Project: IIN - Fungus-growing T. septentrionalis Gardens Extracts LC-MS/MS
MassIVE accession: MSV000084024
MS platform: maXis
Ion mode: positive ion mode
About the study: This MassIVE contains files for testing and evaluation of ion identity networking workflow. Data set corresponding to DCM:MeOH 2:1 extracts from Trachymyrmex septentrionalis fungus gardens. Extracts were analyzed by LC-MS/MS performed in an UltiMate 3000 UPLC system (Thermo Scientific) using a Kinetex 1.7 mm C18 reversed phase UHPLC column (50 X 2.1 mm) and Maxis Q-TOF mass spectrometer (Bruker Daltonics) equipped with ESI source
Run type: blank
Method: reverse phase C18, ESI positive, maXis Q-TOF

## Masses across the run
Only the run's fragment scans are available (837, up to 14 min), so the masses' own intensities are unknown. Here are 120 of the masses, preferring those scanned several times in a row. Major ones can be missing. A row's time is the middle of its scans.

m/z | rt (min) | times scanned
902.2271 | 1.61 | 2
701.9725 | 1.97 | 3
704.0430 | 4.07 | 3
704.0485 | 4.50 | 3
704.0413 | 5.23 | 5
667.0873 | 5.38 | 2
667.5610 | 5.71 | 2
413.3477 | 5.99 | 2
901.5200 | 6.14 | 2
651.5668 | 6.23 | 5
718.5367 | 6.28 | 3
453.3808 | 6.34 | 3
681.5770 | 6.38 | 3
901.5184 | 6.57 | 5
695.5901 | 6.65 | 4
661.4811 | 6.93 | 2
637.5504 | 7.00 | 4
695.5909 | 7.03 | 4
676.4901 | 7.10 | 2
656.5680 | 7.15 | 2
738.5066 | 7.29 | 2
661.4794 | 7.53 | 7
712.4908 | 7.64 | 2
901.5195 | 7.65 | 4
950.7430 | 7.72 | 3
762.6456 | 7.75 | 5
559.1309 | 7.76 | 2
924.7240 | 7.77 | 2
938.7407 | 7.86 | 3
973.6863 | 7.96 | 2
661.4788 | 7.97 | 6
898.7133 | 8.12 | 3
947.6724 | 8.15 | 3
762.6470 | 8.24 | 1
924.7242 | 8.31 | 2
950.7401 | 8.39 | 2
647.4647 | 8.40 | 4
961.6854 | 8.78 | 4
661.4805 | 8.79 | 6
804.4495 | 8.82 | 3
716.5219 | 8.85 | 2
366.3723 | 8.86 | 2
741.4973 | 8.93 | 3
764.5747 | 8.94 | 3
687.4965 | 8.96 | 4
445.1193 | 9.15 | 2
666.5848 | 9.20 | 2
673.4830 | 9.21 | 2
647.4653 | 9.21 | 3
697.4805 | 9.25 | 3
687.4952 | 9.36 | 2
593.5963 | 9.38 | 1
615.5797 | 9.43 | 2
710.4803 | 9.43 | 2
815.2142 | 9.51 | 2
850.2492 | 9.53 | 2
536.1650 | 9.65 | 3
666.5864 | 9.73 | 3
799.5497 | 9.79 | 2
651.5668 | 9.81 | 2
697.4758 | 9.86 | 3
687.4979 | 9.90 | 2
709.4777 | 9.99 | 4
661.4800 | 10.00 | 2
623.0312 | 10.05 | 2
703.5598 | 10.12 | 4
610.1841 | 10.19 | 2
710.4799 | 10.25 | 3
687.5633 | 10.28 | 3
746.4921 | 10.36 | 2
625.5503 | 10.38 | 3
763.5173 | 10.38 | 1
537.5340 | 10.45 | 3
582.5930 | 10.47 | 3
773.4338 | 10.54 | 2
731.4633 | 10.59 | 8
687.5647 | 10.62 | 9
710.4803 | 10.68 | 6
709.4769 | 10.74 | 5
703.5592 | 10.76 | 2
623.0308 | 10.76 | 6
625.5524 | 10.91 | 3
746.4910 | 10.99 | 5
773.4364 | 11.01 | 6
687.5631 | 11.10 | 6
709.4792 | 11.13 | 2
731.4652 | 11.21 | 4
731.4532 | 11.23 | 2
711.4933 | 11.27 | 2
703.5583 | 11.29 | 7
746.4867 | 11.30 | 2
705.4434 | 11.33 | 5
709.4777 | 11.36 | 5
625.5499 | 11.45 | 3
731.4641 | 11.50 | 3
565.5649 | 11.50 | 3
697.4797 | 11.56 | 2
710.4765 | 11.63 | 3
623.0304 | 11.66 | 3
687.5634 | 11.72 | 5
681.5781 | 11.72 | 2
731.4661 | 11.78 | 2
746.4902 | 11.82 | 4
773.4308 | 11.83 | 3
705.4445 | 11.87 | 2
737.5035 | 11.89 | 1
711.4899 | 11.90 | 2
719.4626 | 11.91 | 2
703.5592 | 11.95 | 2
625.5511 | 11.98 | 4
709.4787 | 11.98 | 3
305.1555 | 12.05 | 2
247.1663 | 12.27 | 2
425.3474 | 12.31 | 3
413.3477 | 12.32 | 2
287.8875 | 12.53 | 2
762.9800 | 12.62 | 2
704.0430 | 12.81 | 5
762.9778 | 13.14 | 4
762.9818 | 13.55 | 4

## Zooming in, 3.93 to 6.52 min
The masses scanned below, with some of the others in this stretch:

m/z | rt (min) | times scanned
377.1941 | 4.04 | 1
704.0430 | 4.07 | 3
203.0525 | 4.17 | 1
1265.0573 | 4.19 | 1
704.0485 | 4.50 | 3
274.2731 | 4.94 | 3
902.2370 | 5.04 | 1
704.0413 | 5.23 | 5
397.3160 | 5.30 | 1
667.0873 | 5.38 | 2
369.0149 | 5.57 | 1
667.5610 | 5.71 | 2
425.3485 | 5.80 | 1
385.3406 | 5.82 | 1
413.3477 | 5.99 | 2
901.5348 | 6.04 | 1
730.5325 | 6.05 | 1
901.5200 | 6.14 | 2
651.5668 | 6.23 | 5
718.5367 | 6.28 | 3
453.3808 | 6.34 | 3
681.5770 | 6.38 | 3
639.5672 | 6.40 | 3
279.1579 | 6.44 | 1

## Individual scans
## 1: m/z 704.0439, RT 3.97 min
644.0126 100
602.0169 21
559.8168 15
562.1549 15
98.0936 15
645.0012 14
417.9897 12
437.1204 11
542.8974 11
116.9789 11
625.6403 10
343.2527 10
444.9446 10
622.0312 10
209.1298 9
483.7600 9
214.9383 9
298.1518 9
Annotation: C19H22ClF3N3O20+ fits the precursor's mass; [M+H]+ of C19H21ClF3N3O20. Structure not assigned.
Fragment ions:
m/z 645.0012 C17H17ClF3N2O19+ (C2H5NO lost)
m/z 644.0126 C18H18ClF3NO19+ (CH4N2O lost)
m/z 437.1204 C16H22FN2O11+
m/z 116.9789 CF3O3+

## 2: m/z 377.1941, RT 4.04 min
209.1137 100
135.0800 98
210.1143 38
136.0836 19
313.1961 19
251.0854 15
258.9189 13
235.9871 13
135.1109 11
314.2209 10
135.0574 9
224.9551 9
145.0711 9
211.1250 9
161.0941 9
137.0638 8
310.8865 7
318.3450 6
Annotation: Composition C21H29O6+; not identified further. This scan alone may not settle the call. Much of the strong signal is not assigned to this ion.

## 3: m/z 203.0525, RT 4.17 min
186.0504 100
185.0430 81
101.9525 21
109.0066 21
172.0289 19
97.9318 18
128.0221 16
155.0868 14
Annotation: Tentatively Diphenylsulfoxide, [O-][S+](c1ccccc1)c1ccccc1 (C12H10OS, [M+H]+). (p = 0.64). Likely class: Benzene and substituted derivatives.
Candidates for C12H10OS [M+H]+, with the chance of each:
Diphenylsulfoxide, [O-][S+](c1ccccc1)c1ccccc1: 0.64
not listed: 0.36
Fragment ions:
m/z 185.0430 C12H9S+ (H2O lost)
m/z 155.0868 C12H11+ (OS lost)

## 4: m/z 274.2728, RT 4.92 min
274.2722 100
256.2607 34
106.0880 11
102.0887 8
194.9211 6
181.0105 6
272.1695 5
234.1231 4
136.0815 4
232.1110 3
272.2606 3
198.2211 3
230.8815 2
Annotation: Composition C16H36NO2+; not identified further.

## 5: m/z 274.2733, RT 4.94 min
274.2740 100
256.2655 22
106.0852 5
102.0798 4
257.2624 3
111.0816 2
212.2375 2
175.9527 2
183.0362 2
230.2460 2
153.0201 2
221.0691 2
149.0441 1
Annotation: [M+H]+ of C16H35NO2; a weak lead is Lauryldiethanolamine, CCCCCCCCCCCCN(CCO)CCO or something close to it. (p = 0.67).
Fragment ions:
m/z 274.2740 precursor
m/z 256.2655 C16H34NO+ (H2O lost)
m/z 230.2460 C14H32NO+ (C2H4O lost)
m/z 212.2375 C14H30N+ (C2H6O2 lost)
m/z 111.0816 C7H11O+
m/z 106.0852 C4H12NO2+

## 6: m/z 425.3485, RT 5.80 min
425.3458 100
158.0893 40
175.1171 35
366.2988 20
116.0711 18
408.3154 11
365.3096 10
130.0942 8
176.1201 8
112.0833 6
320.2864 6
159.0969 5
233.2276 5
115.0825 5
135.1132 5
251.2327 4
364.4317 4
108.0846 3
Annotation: C23H45N4O3+; most likely C23H44N4O3 as [M+H]+. No structure assigned.

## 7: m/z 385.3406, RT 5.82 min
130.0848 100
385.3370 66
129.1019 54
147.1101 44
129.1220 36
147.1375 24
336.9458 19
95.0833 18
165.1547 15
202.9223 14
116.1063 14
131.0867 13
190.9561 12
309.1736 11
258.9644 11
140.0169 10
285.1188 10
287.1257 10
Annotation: Low-mass fragments fit 147.1375 C8H19O2+. Formula: undetermined. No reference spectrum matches.

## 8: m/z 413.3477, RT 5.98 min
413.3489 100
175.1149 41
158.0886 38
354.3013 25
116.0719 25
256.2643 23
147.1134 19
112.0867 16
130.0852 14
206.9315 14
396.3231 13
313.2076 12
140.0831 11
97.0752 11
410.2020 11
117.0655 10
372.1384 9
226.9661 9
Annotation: Composition C22H45N4O3+; not identified further.

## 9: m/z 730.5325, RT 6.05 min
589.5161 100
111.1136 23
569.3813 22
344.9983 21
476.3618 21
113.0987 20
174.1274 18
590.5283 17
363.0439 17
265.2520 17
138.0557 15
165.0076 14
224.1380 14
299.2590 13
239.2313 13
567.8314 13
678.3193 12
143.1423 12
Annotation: Best ion formula, uncertain: C40H77NO8P+. (p = 0.57).
Fragment ions:
m/z 590.5283 C34H73NO4P+
m/z 589.5161 C38H69O4+
m/z 299.2590 C18H35O3+
m/z 265.2520 C18H33O+
m/z 174.1274 C12H16N+
m/z 143.1423 C9H19O+
m/z 138.0557 C7H8NO2+

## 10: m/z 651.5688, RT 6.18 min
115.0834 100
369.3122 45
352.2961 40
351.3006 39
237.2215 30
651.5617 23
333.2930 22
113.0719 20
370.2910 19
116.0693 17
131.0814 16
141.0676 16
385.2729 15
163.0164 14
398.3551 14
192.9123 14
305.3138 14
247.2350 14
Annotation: Low-mass fragments fit 116.0693 C5H10NO2+, 113.0719 C5H9N2O+. Formula: undetermined. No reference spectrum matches.

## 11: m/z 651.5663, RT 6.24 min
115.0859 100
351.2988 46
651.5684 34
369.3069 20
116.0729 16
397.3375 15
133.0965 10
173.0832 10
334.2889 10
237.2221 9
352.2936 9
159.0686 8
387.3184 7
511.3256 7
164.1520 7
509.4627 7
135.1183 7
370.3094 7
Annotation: Best ion formula, uncertain: C39H75N2O5+. (p = 0.57).
Candidates for C39H74N2O5 [M+H]+, with the chance of each:
CCCCCCCCC=CCCCCCCCC(=O)OC(CCCCCCCC)CCCCCCC(=O)NC(CCCN)C(=O)O: 0.20
CCCCCCCCC=CCCCC(CCCCCCCC(=O)NC(CCCN)C(=O)O)OC(=O)CCCCCCCCCCC: 0.05
CCCCCCC=CCCCCCCCC(=O)OC(CCCCCCCCC)CCCCCCCC(=O)NC(CCCN)C(=O)O: 0.04
not listed: 0.71
Fragment ions:
m/z 651.5684 precursor
m/z 387.3184 C21H43N2O4+
m/z 351.2988 C21H39N2O2+
m/z 237.2221 C16H29O+
m/z 133.0965 C5H13N2O2+
m/z 115.0859 C5H11N2O+

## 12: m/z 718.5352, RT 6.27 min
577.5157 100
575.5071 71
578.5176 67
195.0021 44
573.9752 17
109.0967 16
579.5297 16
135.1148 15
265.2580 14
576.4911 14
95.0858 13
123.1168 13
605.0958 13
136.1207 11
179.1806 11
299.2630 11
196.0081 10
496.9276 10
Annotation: Composition C39H77NO8P+; not identified further. (p = 0.98). Likely class: Glycerophospholipids.
Fragment ions:
m/z 577.5157 C37H69O4+
m/z 575.5071 C37H67O4+
m/z 179.1806 C13H23+
m/z 123.1168 C9H15+
m/z 95.0858 C7H11+

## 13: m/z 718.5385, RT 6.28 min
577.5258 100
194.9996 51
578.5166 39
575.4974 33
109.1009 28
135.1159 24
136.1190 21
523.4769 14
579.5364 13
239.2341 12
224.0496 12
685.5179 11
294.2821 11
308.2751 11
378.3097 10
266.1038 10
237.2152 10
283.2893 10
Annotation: Composition C39H77NO8P+; not identified further. (p = 0.98). Likely class: Glycerophospholipids.
Fragment ions:
m/z 579.5364 C37H71O4+
m/z 578.5166 C36H68NO4+
m/z 378.3097 C20H45NO3P+
m/z 266.1038 C13H16NO5+
m/z 135.1159 C10H15+
m/z 109.1009 C8H13+

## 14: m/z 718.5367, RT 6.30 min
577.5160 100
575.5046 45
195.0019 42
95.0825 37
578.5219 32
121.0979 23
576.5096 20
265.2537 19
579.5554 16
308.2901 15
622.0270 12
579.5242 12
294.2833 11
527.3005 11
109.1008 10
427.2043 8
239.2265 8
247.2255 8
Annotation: PE 34:1, C39H76NO8P, [M+H]+; phosphatidylethanolamine by its class-specific fragments. Sum composition; the individual chains are not resolved.
Fragment ions:
m/z 577.5160 C37H69O4+
m/z 575.5046 C37H67O4+
m/z 265.2537 C18H33O+
m/z 247.2255 C14H31O3+
m/z 109.1008 C8H13+

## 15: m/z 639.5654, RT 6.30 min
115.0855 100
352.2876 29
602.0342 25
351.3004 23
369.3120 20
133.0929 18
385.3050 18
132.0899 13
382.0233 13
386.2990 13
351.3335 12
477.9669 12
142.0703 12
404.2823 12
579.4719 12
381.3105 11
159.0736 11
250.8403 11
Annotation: Best ion formula, uncertain: C38H75N2O5+. (p = 0.54).
Candidates for C38H74N2O5 [M+H]+, with the chance of each:
CCCCCCCCCCCCCCCCC(=O)OC(CCCCCCCC)CCCCCCC(=O)NC(CCCN)C(=O)O: 0.19
5-amino-2-(7-tricosanoyloxydecanoylamino)pentanoic acid, CCCCCCCCCCCCCCCCCCCCCCC(=O)OC(CCC)CCCCCC(=O)NC(CCCN)C(=O)O: 0.03
not listed: 0.78
Fragment ions:
m/z 385.3050 C21H41N2O4+
m/z 381.3105 C22H41N2O3+
m/z 369.3120 C21H41N2O3+
m/z 351.3004 C21H39N2O2+
m/z 115.0855 C5H11N2O+

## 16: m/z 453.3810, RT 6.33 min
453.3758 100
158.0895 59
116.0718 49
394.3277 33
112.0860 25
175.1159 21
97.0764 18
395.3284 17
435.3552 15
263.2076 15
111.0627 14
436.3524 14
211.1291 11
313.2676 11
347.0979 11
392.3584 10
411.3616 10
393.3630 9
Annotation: C25H49N4O3+; most likely C25H48N4O3 as [M+H]+. No structure assigned.

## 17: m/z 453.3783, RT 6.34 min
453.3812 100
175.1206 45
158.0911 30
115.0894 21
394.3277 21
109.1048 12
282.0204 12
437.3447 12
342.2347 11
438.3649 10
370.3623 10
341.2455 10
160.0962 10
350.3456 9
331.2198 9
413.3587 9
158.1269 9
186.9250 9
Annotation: C25H49N4O3+; most likely C25H48N4O3 as [M+H]+. No structure assigned.

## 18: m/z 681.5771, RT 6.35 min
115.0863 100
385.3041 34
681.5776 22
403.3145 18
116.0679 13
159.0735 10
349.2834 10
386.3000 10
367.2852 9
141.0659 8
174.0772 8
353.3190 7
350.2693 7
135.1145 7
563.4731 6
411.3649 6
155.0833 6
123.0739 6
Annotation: Best ion formula, uncertain: C40H77N2O6+. (p = 0.57).
Candidates for C40H76N2O6 [M+H]+, with the chance of each:
CCCCCCCCCCCCCC(CC(=O)NC(CCCN)C(=O)O)OC(=O)C(O)CCCCCCCCC1CC1CCCCCC: 0.20
CCCCCCCCCCCCCC(CC(=O)NC(CCCN)C(=O)O)OC(=O)CC(O)CCCCCCCC1CC1CCCCCC: 0.03
not listed: 0.77
Fragment ions:
m/z 681.5776 precursor
m/z 563.4731 C34H63N2O4+
m/z 403.3145 C21H43N2O5+
m/z 385.3041 C21H41N2O4+
m/z 367.2852 C22H39O4+
m/z 350.2693 C21H36NO3+
m/z 349.2834 C21H37N2O2+
m/z 174.0772 C7H12NO4+
m/z 141.0659 C6H9N2O2+
m/z 115.0863 C5H11N2O+

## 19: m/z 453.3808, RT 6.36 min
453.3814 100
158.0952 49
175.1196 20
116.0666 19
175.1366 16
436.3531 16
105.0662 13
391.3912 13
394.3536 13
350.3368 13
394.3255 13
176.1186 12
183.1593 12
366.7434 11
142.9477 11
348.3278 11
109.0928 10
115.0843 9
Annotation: C25H49N4O3+; most likely C25H48N4O3 as [M+H]+. No structure assigned.

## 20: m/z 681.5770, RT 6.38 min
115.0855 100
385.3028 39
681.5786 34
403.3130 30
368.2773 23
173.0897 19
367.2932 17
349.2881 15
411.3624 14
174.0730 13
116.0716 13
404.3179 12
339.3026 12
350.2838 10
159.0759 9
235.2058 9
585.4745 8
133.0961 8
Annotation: Best ion formula, uncertain: C40H77N2O6+. (p = 0.57).
Candidates for C40H76N2O6 [M+H]+, with the chance of each:
CCCCCCCCCCCCCC(CC(=O)NC(CCCN)C(=O)O)OC(=O)C(O)CCCCCCCCC1CC1CCCCCC: 0.20
not listed: 0.80
Fragment ions:
m/z 681.5786 precursor
m/z 403.3130 C21H43N2O5+
m/z 385.3028 C21H41N2O4+
m/z 368.2773 C21H38NO4+
m/z 367.2932 C21H39N2O3+
m/z 350.2838 C25H36N+
m/z 349.2881 C26H37+
m/z 235.2058 C16H27O+
m/z 159.0759 C6H11N2O3+
m/z 133.0961 C5H13N2O2+
m/z 116.0716 C5H10NO2+
m/z 115.0855 C5H11N2O+

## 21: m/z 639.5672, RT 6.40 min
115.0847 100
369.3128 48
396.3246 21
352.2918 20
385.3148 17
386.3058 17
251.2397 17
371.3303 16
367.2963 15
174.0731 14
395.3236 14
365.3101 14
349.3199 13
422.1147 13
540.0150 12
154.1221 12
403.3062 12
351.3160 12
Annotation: Best ion formula, uncertain: C38H75N2O5+.

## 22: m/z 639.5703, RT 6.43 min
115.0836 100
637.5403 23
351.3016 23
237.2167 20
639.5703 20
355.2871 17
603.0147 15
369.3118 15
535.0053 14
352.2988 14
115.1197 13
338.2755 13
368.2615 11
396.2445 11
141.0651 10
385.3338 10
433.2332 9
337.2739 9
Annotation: Best ion formula, uncertain: C38H75N2O5+. This scan alone may not settle the call.

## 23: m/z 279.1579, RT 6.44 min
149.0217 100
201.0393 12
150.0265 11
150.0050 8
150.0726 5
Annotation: Composition C16H23O4+; not identified further. This scan alone may not settle the call. Much of the strong signal is not assigned to this ion.

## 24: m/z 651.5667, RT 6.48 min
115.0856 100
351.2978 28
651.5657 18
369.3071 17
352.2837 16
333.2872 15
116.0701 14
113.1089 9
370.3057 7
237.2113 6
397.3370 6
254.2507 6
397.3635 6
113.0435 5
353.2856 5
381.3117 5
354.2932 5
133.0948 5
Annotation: Low-mass fragments fit 116.0701 C5H10NO2+, 115.0856 C5H11N2O+. Formula: undetermined. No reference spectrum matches.

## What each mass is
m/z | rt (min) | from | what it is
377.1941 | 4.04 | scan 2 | probably C21H29O6+ (the spectrum may be mixed)
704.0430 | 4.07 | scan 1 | probably C19H21ClF3N3O20 [M+H]+
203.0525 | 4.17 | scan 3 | tentatively Diphenylsulfoxide, C12H10OS [M+H]+, usually a lab contaminant
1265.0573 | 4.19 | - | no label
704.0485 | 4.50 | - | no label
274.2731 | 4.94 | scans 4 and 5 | tentatively Lauryldiethanolamine or an isomer, C16H35NO2 [M+H]+, usually a lab contaminant
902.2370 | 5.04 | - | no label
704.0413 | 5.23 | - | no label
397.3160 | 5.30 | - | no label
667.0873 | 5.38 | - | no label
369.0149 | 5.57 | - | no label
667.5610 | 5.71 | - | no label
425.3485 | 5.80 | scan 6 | probably C23H44N4O3 [M+H]+
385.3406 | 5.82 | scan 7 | no label
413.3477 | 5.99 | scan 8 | probably C22H45N4O3+
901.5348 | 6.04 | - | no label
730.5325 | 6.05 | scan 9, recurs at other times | tentatively C40H77NO8P+ (perhaps background, or a peak's tail)
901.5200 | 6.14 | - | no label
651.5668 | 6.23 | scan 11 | tentatively C39H75N2O5+
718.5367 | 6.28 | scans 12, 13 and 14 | PE 34:1, C39H76NO8P [M+H]+
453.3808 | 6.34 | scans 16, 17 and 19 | probably C25H48N4O3 [M+H]+
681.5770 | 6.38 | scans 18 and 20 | tentatively C40H77N2O6+
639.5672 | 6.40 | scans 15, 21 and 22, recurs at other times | tentatively C38H75N2O5+ (perhaps background, or a peak's tail)
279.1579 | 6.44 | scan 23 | probably C16H23O4+ (the spectrum may be mixed)